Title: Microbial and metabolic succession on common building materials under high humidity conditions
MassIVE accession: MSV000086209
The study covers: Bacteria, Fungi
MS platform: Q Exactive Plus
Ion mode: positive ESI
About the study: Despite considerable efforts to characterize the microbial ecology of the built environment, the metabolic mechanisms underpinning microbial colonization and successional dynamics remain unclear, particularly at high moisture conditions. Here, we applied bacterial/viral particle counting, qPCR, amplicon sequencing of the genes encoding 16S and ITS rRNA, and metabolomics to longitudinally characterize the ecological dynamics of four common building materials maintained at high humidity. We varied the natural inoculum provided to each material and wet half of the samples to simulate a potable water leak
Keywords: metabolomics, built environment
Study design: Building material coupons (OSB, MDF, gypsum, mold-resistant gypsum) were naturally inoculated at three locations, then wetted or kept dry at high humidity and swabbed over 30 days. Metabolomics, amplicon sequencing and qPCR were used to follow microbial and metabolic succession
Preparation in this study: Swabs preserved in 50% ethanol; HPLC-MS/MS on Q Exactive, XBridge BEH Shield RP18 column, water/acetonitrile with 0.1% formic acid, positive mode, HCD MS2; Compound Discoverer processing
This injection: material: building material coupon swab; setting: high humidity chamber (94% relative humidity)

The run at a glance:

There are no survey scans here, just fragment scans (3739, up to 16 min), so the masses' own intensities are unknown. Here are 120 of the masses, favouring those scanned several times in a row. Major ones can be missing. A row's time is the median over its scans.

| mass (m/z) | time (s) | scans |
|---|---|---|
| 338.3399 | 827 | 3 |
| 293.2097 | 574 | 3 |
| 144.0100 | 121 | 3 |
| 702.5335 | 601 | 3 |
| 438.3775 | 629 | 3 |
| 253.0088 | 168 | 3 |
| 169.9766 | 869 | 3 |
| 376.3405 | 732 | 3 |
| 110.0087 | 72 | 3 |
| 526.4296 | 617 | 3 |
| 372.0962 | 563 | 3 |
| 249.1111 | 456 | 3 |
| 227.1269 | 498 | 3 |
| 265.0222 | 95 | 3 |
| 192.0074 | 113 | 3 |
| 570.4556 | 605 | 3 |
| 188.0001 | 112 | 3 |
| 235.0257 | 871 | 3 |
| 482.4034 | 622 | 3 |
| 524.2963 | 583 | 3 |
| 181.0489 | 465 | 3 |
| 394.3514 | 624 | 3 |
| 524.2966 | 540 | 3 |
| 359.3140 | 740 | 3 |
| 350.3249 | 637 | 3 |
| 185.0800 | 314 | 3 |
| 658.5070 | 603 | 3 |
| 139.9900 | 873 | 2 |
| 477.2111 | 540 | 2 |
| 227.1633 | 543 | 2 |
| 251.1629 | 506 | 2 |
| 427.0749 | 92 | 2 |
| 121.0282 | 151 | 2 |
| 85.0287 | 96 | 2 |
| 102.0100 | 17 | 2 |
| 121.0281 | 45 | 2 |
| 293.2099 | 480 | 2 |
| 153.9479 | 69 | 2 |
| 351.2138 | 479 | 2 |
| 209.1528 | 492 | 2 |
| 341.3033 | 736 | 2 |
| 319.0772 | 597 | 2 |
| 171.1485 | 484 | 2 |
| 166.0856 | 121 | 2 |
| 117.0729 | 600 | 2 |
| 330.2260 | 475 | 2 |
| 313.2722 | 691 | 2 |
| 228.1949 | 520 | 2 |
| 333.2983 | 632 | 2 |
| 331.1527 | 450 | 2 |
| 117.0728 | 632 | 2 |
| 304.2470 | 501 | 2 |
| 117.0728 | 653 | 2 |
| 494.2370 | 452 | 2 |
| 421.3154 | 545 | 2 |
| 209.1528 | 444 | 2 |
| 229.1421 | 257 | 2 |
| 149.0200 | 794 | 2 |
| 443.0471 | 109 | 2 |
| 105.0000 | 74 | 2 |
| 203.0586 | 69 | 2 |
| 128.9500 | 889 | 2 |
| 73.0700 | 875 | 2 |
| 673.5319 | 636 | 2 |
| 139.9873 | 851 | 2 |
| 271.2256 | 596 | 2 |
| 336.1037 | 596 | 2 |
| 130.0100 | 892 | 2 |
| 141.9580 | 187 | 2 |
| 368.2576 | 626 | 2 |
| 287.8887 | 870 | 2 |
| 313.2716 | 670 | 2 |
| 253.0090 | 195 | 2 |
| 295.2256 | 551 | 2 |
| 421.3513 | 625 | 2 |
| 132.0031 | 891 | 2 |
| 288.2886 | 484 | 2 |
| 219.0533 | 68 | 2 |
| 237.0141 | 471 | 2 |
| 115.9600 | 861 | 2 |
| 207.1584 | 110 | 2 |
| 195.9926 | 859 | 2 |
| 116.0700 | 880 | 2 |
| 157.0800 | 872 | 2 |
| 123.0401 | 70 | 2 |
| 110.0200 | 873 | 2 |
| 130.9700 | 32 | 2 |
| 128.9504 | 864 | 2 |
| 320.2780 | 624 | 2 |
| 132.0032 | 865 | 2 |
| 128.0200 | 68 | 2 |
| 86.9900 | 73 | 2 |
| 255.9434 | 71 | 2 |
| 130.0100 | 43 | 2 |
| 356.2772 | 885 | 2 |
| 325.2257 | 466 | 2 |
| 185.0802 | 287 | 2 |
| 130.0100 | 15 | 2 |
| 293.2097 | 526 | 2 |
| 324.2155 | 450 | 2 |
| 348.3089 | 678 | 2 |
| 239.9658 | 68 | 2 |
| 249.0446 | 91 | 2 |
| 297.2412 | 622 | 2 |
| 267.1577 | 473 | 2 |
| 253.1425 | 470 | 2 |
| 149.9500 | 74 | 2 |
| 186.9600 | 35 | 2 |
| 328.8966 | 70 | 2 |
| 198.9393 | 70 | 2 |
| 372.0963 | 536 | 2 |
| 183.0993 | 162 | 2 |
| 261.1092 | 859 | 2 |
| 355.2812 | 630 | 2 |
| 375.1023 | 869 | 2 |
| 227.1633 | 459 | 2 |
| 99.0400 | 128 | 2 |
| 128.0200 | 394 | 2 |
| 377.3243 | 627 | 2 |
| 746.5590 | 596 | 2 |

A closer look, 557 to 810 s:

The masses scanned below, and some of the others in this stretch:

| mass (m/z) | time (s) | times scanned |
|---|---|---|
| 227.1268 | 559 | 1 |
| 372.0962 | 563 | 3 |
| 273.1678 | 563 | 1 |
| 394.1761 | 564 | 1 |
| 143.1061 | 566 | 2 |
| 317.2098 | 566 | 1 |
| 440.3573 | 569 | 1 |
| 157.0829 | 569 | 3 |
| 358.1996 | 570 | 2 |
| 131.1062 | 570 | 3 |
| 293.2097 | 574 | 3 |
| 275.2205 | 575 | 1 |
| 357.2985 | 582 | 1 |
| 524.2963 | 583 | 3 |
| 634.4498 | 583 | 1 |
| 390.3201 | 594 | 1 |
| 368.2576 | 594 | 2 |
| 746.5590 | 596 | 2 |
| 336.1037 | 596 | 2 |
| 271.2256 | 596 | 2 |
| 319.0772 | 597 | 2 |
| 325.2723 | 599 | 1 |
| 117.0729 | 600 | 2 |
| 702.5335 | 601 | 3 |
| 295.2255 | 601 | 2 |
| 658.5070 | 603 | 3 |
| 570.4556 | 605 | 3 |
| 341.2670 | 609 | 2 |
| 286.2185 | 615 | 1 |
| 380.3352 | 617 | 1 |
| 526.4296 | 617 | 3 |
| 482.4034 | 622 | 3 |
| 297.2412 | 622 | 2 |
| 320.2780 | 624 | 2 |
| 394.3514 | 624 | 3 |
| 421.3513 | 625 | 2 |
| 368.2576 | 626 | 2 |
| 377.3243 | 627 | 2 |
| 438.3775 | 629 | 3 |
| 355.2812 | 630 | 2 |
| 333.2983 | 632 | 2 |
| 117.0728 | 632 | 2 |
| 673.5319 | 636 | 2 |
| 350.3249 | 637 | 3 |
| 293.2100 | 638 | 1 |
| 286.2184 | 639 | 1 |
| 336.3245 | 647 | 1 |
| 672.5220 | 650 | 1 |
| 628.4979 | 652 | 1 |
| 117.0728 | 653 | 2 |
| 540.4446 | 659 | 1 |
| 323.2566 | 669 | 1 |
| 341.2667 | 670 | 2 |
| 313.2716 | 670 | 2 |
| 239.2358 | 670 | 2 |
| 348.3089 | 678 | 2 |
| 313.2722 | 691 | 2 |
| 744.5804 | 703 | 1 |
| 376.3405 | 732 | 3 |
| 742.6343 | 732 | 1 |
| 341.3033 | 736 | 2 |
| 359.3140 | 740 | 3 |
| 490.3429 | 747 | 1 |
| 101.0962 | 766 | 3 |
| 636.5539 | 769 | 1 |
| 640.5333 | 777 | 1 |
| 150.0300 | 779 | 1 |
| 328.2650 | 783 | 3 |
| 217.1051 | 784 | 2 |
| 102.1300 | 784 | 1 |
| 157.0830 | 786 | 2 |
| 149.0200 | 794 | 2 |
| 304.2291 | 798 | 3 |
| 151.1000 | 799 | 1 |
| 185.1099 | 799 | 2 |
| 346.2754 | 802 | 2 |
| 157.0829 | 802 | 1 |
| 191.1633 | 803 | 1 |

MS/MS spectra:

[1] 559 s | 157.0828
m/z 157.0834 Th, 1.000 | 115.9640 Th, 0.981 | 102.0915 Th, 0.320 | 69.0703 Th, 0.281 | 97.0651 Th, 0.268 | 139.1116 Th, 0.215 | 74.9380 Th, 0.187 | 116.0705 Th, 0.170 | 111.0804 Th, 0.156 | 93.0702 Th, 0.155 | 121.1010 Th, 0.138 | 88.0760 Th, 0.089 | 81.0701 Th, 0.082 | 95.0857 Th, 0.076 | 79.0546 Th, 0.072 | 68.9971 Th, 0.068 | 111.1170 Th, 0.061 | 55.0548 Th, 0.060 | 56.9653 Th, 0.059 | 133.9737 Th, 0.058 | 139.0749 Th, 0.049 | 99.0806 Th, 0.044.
Best ion formula, uncertain: C6H14NaO3+. Another ion of the same compound would help confirm this. Some main peaks are unassigned, so the spectrum may be mixed.

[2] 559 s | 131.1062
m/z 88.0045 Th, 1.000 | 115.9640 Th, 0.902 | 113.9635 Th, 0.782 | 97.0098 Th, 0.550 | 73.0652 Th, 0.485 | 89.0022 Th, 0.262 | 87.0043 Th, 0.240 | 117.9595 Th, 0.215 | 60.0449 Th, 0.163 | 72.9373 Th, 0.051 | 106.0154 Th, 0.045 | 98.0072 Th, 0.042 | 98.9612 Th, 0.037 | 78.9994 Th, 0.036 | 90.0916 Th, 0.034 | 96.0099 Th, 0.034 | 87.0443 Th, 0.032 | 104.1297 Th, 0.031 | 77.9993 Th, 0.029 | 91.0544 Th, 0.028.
Ion C7H15O2+, likely [M+H]+ of C7H14O2; structure open. Some main peaks are unassigned, so the spectrum may be mixed.

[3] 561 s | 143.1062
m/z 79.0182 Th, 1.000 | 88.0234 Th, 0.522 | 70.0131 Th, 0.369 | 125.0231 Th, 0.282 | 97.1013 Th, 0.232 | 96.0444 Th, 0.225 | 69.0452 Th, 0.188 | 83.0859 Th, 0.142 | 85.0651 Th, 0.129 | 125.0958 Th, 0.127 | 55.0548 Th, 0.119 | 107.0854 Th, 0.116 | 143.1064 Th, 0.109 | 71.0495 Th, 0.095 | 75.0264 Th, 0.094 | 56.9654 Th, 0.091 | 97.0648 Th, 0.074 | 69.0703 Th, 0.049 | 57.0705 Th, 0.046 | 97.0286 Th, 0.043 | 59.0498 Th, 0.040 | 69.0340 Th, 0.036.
Ion C8H15O2+, likely [M+H]+ of C8H14O2; structure open. Some main peaks are unassigned, so the spectrum may be mixed.

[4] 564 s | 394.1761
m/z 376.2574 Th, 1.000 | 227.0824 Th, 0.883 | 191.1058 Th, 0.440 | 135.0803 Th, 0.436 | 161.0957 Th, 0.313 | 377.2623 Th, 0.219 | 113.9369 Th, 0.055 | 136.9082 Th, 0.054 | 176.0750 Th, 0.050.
Likely Bisphenol A (3-chloro-2-hydroxypropyl) glycidyl ether, CC(C)(c1ccc(OCC(O)CCl)cc1)c1ccc(OCC2CO2)cc1 (C21H25ClO4, [M+NH4]+). Likely class: Benzene and substituted derivatives.
Peak assignments:
135.0803: C9H11O+
161.0957: C11H13O+
191.1058: C12H15O2+ (piece *C(C)(C)c1ccc(OCC2CO2)cc1)
227.0824: C12H16ClO2+ (piece *C(C)(C)c1ccc(OCC(O)CCl)cc1)
Structure candidates for C21H25ClO4 [M+NH4]+, most likely first:
Bisphenol A (3-chloro-2-hydroxypropyl) glycidyl ether, CC(C)(c1ccc(OCC(O)CCl)cc1)c1ccc(OCC2CO2)cc1: 78%
CC(C)(c1ccc(OCC(Cl)CO)cc1)c1ccc(OCC2CO2)cc1: 3%
none of these: 19%

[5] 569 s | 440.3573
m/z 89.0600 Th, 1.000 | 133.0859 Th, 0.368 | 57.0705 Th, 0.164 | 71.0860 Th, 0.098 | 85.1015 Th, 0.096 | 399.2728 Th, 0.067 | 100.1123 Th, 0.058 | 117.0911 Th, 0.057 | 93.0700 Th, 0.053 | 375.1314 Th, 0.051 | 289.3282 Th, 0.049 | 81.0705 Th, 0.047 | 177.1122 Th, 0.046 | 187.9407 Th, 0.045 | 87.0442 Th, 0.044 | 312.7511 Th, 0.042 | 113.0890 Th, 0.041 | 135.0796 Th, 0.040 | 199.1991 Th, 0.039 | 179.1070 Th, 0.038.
Ion C22H50NO7+, likely [M+NH4]+ of C22H46O7; structure open. Likely class: Organooxygen compounds.
Peak assignments:
57.0705: C4H9+
71.0860: C5H11+
81.0705: C6H9+
85.1015: C6H13+
87.0442: C4H7O2+
89.0600: C4H9O2+
93.0700: C7H9+
117.0911: C6H13O2+
133.0859: C6H13O3+
135.0796: C9H11O+
177.1122: C8H17O4+
Structure candidates for C22H46O7 [M+NH4]+, most likely first:
CCCCCCCCCCOCCOCCOCCOCCOCCOCCO: 49%
none of these: 51%

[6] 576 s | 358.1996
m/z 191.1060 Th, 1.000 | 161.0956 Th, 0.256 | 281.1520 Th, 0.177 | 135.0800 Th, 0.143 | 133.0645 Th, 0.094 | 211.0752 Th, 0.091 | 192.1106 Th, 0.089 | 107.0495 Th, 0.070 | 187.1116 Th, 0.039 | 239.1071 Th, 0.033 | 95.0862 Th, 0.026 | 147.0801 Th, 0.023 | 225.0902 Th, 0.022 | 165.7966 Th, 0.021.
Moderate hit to Bisphenol A diglycidyl ether, O1CC1COc1ccc(C(C)(C)c2ccc(OCC3CO3)cc2)cc1; C21H24O4 as [M+NH4]+. The formula is firmer than the structure.
Peak assignments:
107.0495: C7H7O+
133.0645: C9H9O+
135.0800: C9H11O+
161.0956: C11H13O+
191.1060: C12H15O2+
281.1520: C19H21O2+ (loss of C2H7NO2)

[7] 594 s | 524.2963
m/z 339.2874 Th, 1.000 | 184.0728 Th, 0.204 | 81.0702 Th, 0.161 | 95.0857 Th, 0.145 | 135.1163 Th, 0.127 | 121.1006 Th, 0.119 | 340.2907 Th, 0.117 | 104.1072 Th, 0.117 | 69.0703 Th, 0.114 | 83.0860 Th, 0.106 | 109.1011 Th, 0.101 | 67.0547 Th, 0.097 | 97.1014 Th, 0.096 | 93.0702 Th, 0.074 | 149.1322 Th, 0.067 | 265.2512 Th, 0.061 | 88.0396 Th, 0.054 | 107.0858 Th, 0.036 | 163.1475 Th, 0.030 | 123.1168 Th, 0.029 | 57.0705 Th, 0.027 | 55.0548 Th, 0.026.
Probably LPS 18:1, C24H46NO9P, as [M+H]+.
Peak assignments:
67.0547: C5H7+
69.0703: C5H9+
81.0702: C6H9+
83.0860: C6H11+
88.0396: C3H6NO2+
93.0702: C7H9+
95.0857: C7H11+
97.1014: C7H13+
104.1072: C5H14NO+
109.1011: C8H13+
121.1006: C9H13+
135.1163: C10H15+
149.1322: C11H17+
184.0728: C5H15NO4P+
265.2512: C18H33O+
339.2874: C21H39O3+

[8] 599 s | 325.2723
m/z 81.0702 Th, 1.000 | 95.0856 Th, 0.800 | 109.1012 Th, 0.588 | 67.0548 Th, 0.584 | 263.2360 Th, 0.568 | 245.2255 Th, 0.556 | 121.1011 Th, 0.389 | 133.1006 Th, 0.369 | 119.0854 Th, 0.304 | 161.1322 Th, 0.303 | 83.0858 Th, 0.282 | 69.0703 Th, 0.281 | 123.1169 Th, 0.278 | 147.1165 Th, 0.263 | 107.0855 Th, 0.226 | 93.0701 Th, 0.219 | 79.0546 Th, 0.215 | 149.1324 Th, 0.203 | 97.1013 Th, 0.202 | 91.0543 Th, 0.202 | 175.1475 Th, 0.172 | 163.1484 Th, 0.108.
Ion formula C20H37O3+; adduct and structure open.
Peak assignments:
67.0548: C5H7+
69.0703: C5H9+
79.0546: C6H7+
81.0702: C6H9+
83.0858: C6H11+
91.0543: C7H7+
93.0701: C7H9+
95.0856: C7H11+
97.1013: C7H13+
107.0855: C8H11+
109.1012: C8H13+
119.0854: C9H11+
121.1011: C9H13+
123.1169: C9H15+
133.1006: C10H13+
147.1165: C11H15+
149.1324: C11H17+
161.1322: C12H17+
163.1484: C12H19+
175.1475: C13H19+
245.2255: C18H29+
263.2360: C18H31O+ (loss of C2H6O2)

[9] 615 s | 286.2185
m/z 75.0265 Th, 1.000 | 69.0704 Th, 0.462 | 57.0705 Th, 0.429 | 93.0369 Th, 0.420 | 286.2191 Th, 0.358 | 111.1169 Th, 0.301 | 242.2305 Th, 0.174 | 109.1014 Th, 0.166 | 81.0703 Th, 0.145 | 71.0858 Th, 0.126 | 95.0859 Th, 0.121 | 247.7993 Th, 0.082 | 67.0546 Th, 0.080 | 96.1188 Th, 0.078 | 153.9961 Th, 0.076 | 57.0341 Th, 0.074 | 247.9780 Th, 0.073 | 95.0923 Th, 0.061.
Formula only (level 4): ion C16H32NOS+; adduct uncertain.
Peak assignments:
57.0341: C3H5O+
57.0705: C4H9+
67.0546: C5H7+
69.0704: C5H9+
71.0858: C5H11+
75.0265: C3H7S+
81.0703: C6H9+
93.0369: C3H9OS+
95.0859: C7H11+
109.1014: C8H13+
111.1169: C8H15+
286.2191: precursor

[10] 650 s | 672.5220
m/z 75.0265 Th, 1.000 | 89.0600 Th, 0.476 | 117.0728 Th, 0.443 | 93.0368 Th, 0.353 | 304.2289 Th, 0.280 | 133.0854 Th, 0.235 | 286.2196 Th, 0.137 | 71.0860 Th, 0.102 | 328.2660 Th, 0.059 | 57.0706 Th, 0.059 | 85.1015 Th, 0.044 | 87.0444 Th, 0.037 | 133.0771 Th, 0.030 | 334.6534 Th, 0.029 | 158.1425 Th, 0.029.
Ion formula C34H74NO11+; adduct and structure open. This scan alone may not settle the call. Some main peaks are unassigned, so the spectrum may be mixed.

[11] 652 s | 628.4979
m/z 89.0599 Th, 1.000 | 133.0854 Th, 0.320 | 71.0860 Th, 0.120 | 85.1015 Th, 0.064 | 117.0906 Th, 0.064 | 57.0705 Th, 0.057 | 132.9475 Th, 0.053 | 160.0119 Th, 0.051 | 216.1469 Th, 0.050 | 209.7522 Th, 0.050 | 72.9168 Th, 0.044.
Ion C32H70NO10+, likely [M+NH4]+ of C32H66O10; structure open. Likely class: Organooxygen compounds.
Peak assignments:
57.0705: C4H9+
71.0860: C5H11+
85.1015: C6H13+
89.0599: C4H9O2+
117.0906: C6H13O2+
133.0854: C6H13O3+
Structure candidates for C32H66O10 [M+NH4]+, most likely first:
CCCCCCCCCCCCCCOCCOCCOCCOCCOCCOCCOCCOCCOCCO: 50%
none of these: 50%

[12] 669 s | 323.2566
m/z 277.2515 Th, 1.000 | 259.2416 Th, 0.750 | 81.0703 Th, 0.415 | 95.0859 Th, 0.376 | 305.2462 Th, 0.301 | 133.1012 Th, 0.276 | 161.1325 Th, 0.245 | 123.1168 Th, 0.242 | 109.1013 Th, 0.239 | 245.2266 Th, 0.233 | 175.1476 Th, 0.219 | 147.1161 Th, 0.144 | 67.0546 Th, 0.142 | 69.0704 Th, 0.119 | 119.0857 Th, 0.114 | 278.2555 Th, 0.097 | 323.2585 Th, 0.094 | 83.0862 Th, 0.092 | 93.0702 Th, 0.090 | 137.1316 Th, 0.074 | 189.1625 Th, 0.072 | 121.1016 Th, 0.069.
Level 3: related to the [M+H-2H2O]+ ion of bempedoic acid, CC(C)(CCCCCC(O)CCCCCC(C)(C)C(=O)O)C(=O)O, with +CH2 (+14.0157 Da). That gives C20H35O3+. The link is tentative.
Peak assignments:
67.0546: C5H7+
69.0704: C5H9+
81.0703: C6H9+
83.0862: C6H11+
93.0702: C7H9+
95.0859: C7H11+
109.1013: C8H13+
119.0857: C9H11+
121.1016: C9H13+
123.1168: C9H15+
133.1012: C10H13+
137.1316: C10H17+
147.1161: C11H15+
161.1325: C12H17+
175.1476: C13H19+
189.1625: C14H21+
245.2266: C18H29+ (loss of C2H6O3)
259.2416: C19H31+ (loss of CH2O2 + H2O)
277.2515: C19H33O+ (loss of CH2O2)
305.2462: C20H33O2+ (loss of H2O)
323.2585: precursor

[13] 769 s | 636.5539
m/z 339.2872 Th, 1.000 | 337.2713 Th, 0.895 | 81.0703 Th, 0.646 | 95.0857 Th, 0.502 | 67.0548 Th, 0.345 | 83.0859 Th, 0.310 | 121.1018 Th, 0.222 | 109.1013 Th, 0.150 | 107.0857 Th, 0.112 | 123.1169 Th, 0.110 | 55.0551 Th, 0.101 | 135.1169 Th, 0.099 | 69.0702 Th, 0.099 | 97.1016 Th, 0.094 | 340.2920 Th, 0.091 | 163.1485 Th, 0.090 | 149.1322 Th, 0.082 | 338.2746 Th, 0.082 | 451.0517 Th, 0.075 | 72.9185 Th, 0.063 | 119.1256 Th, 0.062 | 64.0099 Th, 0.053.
Ion C39H74NO5+, likely [M+NH4]+ of C39H70O5; structure open.
Peak assignments:
55.0551: C4H7+
67.0548: C5H7+
69.0702: C5H9+
81.0703: C6H9+
83.0859: C6H11+
95.0857: C7H11+
97.1016: C7H13+
107.0857: C8H11+
109.1013: C8H13+
121.1018: C9H13+
123.1169: C9H15+
135.1169: C10H15+
149.1322: C11H17+
163.1485: C12H19+
337.2713: C21H37O3+
339.2872: C21H39O3+

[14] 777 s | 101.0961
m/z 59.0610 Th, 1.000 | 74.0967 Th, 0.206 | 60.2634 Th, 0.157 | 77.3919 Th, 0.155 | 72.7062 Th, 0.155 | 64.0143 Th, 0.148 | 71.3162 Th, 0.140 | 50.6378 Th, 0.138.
Best ion formula, uncertain: C6H13O+. Some main peaks are unassigned, so the spectrum may be mixed.

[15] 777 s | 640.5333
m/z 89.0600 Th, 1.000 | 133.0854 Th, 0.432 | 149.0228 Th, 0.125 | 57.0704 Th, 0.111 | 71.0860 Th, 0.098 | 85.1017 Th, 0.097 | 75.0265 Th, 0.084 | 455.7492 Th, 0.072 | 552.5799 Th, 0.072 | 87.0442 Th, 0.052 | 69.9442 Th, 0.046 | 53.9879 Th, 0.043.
[M+NH4]+ of C34H70O9; a weak lead is CCCCCCCCCCCCCCCCCCOCCOCCOCCOCCOCCOCCOCCOCCO or something close to it. Likely class: Organooxygen compounds.
Peak assignments:
57.0704: C4H9+
71.0860: C5H11+
85.1017: C6H13+
87.0442: C4H7O2+
149.0228: C8H5O3+

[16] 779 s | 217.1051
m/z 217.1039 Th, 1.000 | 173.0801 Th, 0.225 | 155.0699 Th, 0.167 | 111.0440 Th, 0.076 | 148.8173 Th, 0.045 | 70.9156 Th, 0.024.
Ranked ion formulas (unconfirmed): C10H17O5+, score 0.24.

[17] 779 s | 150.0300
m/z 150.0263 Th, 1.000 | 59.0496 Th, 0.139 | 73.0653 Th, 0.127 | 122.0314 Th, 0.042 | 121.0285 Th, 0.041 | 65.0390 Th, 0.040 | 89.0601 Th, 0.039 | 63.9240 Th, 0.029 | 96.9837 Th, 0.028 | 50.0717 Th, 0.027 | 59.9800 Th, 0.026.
By mass alone: 73.0653 C4H9O+, 59.0496 C3H7O+.

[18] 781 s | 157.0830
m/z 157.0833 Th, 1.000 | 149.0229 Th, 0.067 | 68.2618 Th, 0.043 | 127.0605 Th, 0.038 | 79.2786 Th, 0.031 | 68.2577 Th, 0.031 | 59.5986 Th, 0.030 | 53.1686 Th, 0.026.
Best ion formula, uncertain: C6H14NaO3+. Another ion of the same compound would help confirm this.

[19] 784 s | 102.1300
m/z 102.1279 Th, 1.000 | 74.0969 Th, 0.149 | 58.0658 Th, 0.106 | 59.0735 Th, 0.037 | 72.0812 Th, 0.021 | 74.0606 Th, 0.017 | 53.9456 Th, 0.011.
Ion C6H16N+, likely [M+H]+ of C6H15N; structure open.
Peak assignments:
58.0658: C3H8N+ (loss of C3H8)
72.0812: C4H10N+ (loss of C2H6)
74.0969: C4H12N+ (loss of C2H4)
102.1279: precursor
Structure candidates for C6H15N [M+H]+, most likely first:
Triethylamine, CCN(CC)CC: 32%
hexylamine, CCCCCCN: 23%
methanidyl(pentan-2-yl)azanium, [CH2-][NH2+]C(C)CCC: 6%
N,N-dimethylbutylamine, CCCCN(C)C: 3%
none of these: 36%

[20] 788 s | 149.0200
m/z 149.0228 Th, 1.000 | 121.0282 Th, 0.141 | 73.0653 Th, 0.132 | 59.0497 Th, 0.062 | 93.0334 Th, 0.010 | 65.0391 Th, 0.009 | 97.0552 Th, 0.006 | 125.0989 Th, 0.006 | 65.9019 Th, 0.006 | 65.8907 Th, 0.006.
Ion formula C8H5O3+; adduct and structure open.

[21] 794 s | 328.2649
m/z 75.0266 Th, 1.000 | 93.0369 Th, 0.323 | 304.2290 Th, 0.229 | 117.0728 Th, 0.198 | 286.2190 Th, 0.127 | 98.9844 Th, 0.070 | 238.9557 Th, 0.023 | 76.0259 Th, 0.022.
Ranked ion formulas (unconfirmed): C19H38NOS+, score 0.31. Precursor loses C3H6 to 286.2190.

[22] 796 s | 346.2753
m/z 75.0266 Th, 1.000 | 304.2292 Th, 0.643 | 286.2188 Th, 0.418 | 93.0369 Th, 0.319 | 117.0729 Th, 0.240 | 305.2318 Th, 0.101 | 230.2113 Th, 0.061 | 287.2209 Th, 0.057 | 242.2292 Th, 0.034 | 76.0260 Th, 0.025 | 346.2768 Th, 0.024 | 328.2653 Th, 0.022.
Ranked ion formulas (unconfirmed): C19H40NO2S+, score 0.19. Precursor loses C3H6 to 304.2292.

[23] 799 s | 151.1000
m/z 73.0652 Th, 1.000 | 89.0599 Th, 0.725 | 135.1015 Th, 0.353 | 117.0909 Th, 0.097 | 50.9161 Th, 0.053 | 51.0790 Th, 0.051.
Unknown.

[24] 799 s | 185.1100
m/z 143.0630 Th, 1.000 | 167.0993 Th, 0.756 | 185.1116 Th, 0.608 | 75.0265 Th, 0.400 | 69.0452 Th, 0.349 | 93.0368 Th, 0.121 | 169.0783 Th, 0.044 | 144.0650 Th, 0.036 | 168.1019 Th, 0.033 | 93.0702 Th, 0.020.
Precursor loses H2O to 167.0993, C3H6 to 143.0630. By mass alone: 69.0452 C3H5N2+.

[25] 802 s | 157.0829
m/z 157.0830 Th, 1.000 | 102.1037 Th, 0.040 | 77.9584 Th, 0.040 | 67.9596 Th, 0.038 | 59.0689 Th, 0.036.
Ion formula C6H14NaO3+; adduct and structure open. Another ion of the same compound would help confirm this.

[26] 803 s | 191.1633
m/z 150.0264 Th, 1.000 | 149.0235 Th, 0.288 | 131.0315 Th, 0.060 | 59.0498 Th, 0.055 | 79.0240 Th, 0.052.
Best ion formula, uncertain: C10H23O3+. This spectrum alone may not be enough to confirm it. Some main peaks are unassigned, so the spectrum may be mixed.

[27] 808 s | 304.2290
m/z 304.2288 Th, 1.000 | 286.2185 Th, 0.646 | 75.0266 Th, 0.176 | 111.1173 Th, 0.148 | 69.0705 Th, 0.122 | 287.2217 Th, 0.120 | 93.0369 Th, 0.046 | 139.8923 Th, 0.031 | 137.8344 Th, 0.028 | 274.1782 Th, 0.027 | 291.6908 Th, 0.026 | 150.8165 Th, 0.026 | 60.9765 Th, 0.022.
Ranked ion formulas (unconfirmed): C16H34NO2S+, score 0.44. Precursor loses H2O to 286.2185. By mass alone: 111.1173 C8H15+, 69.0705 C5H9+.

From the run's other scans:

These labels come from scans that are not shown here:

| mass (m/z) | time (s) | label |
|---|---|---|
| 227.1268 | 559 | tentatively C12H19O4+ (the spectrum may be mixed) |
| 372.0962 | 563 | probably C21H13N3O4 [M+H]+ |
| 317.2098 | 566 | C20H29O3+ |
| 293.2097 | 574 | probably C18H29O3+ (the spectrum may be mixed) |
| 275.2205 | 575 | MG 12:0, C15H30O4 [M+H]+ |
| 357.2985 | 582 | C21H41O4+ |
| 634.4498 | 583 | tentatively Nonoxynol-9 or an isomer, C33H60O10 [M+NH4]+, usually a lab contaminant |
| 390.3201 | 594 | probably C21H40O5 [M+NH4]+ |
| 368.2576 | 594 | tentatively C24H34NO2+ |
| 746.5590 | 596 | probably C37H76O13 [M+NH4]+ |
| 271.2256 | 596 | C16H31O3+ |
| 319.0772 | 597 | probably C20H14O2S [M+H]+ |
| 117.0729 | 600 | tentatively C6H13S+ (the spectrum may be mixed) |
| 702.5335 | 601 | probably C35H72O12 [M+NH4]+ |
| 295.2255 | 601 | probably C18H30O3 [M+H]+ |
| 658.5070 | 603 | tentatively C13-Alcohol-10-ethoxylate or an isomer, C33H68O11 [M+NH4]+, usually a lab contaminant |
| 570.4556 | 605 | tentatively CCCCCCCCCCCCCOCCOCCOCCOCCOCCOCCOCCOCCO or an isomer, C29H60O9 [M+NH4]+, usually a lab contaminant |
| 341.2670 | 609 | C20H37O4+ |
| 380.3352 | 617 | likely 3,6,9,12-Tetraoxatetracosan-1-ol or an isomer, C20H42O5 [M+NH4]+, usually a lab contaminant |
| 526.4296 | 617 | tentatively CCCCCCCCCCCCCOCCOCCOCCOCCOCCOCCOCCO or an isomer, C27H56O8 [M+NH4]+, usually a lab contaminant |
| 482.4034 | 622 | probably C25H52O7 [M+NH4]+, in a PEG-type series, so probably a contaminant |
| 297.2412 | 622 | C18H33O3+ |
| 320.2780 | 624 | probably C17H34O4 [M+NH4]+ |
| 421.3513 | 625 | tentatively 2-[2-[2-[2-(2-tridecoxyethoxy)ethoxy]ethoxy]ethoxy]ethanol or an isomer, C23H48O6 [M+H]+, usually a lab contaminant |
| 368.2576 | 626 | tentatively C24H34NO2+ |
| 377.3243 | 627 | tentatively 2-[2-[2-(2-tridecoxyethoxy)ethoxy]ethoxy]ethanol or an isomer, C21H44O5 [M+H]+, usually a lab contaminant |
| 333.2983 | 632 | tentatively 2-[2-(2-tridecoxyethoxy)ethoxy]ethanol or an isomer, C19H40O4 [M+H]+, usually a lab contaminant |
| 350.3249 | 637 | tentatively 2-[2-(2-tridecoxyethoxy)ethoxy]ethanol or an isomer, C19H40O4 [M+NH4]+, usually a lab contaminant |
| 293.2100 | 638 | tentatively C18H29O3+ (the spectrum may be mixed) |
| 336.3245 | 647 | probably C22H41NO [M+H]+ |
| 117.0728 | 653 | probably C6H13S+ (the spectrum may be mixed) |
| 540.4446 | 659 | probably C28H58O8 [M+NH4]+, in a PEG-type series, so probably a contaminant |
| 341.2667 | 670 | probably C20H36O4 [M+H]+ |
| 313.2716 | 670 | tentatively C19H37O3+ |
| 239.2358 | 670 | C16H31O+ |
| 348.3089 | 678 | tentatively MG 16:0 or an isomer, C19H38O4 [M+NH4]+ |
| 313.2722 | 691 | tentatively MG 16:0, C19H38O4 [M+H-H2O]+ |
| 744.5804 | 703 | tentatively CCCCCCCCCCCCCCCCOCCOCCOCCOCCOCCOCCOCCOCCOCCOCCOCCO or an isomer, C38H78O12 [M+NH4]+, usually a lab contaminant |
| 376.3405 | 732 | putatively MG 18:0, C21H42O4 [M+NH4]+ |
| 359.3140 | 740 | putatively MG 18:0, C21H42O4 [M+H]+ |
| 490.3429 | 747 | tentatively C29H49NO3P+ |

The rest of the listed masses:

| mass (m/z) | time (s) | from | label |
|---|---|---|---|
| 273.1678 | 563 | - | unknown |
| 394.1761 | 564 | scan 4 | likely Bisphenol A (3-chloro-2-hydroxypropyl) glycidyl ether, C21H25ClO4 [M+NH4]+, usually a lab contaminant |
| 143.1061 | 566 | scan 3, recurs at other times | probably C8H14O2 [M+H]+ (the spectrum may be mixed) (perhaps background, or a peak's tail) |
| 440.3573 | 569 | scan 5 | probably C22H46O7 [M+NH4]+ |
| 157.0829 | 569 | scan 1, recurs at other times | tentatively C6H14NaO3+ (the spectrum may be mixed) (perhaps background, or a peak's tail) |
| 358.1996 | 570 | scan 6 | tentatively Bisphenol A diglycidyl ether or an isomer, C21H24O4 [M+NH4]+, usually a lab contaminant |
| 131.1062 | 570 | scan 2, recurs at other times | probably C7H14O2 [M+H]+ (the spectrum may be mixed) (perhaps background, or a peak's tail) |
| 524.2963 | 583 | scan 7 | likely LPS 18:1, C24H46NO9P [M+H]+ |
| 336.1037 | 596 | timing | probably [M+NH4]+ of the molecule that gives 319.0772 (C20H14O2S) |
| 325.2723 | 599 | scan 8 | C20H37O3+ |
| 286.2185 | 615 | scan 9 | C16H32NOS+ |
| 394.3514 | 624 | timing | probably [M+NH4]+ of the molecule that gives 377.3243 (C21H44O5), usually a lab contaminant |
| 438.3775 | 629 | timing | probably [M+NH4]+ of the molecule that gives 421.3513 (C23H48O6), usually a lab contaminant |
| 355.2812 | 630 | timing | probably [M+Na]+ of the molecule that gives 333.2983 (tentatively 2-[2-(2-tridecoxyethoxy)ethoxy]ethanol or an isomer), usually a lab contaminant |
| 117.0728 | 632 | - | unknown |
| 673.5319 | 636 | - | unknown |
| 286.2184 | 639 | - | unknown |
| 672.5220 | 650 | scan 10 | probably C34H74NO11+ (the spectrum may be mixed), in a PEG-type series, so probably a contaminant |
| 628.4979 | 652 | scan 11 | probably C32H66O10 [M+NH4]+, in a PEG-type series, so probably a contaminant |
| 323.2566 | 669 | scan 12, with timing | probably [M+H-H2O]+ of the molecule that gives 341.2667 (C20H36O4) |
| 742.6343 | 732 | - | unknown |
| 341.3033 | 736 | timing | probably [M+H-H2O]+ of the molecule that gives 359.3140 (putatively MG 18:0) |
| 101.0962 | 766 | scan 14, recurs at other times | tentatively C6H13O+ (the spectrum may be mixed) (perhaps background, or a peak's tail) |
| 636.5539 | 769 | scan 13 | probably C39H70O5 [M+NH4]+ |
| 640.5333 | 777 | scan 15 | tentatively CCCCCCCCCCCCCCCCCCOCCOCCOCCOCCOCCOCCOCCOCCO or an isomer, C34H70O9 [M+NH4]+, usually a lab contaminant |
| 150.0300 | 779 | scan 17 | unknown |
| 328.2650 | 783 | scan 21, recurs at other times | unknown (perhaps background, or a peak's tail) |
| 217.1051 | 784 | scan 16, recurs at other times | unknown (perhaps background, or a peak's tail) |
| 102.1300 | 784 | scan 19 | probably C6H15N [M+H]+ |
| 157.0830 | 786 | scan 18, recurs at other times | tentatively C6H14NaO3+ (perhaps background, or a peak's tail) |
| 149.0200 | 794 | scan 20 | probably C8H5O3+ |
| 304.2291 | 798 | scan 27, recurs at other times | unknown (perhaps background, or a peak's tail) |
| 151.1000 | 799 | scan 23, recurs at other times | unknown (perhaps background, or a peak's tail) |
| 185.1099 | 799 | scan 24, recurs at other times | unknown (perhaps background, or a peak's tail) |
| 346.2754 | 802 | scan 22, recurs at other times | unknown (perhaps background, or a peak's tail) |
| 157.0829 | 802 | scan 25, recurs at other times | probably C6H14NaO3+ (perhaps background, or a peak's tail) |
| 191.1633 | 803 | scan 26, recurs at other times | tentatively C10H23O3+ (the spectrum may be mixed) (perhaps background, or a peak's tail) |

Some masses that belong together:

- At 597 s, 2 masses probably come from one molecule, C20H14O2S: 319.0772 [M+H]+ and 336.1037 [M+NH4]+.
- At 625 s, 2 masses probably come from one molecule, tentatively 2-[2-[2-[2-(2-tridecoxyethoxy)ethoxy]ethoxy]ethoxy]ethanol or an isomer (C23H48O6), usually a lab contaminant: 421.3513 [M+H]+ and 438.3775 [M+NH4]+.
- At 627 s, 2 masses probably come from one molecule, tentatively 2-[2-[2-(2-tridecoxyethoxy)ethoxy]ethoxy]ethanol or an isomer (C21H44O5), usually a lab contaminant: 377.3243 [M+H]+ and 394.3514 [M+NH4]+.
- At 632 s, 2 masses probably come from one molecule, tentatively 2-[2-(2-tridecoxyethoxy)ethoxy]ethanol or an isomer (C19H40O4), usually a lab contaminant: 333.2983 [M+H]+ and 355.2812 [M+Na]+.
- At 670 s, 2 masses probably come from one molecule, C20H36O4: 341.2667 [M+H]+ and 323.2566 [M+H-H2O]+.
- At 740 s, 2 masses probably come from one molecule, putatively MG 18:0 (C21H42O4): 359.3140 [M+H]+ and 341.3033 [M+H-H2O]+.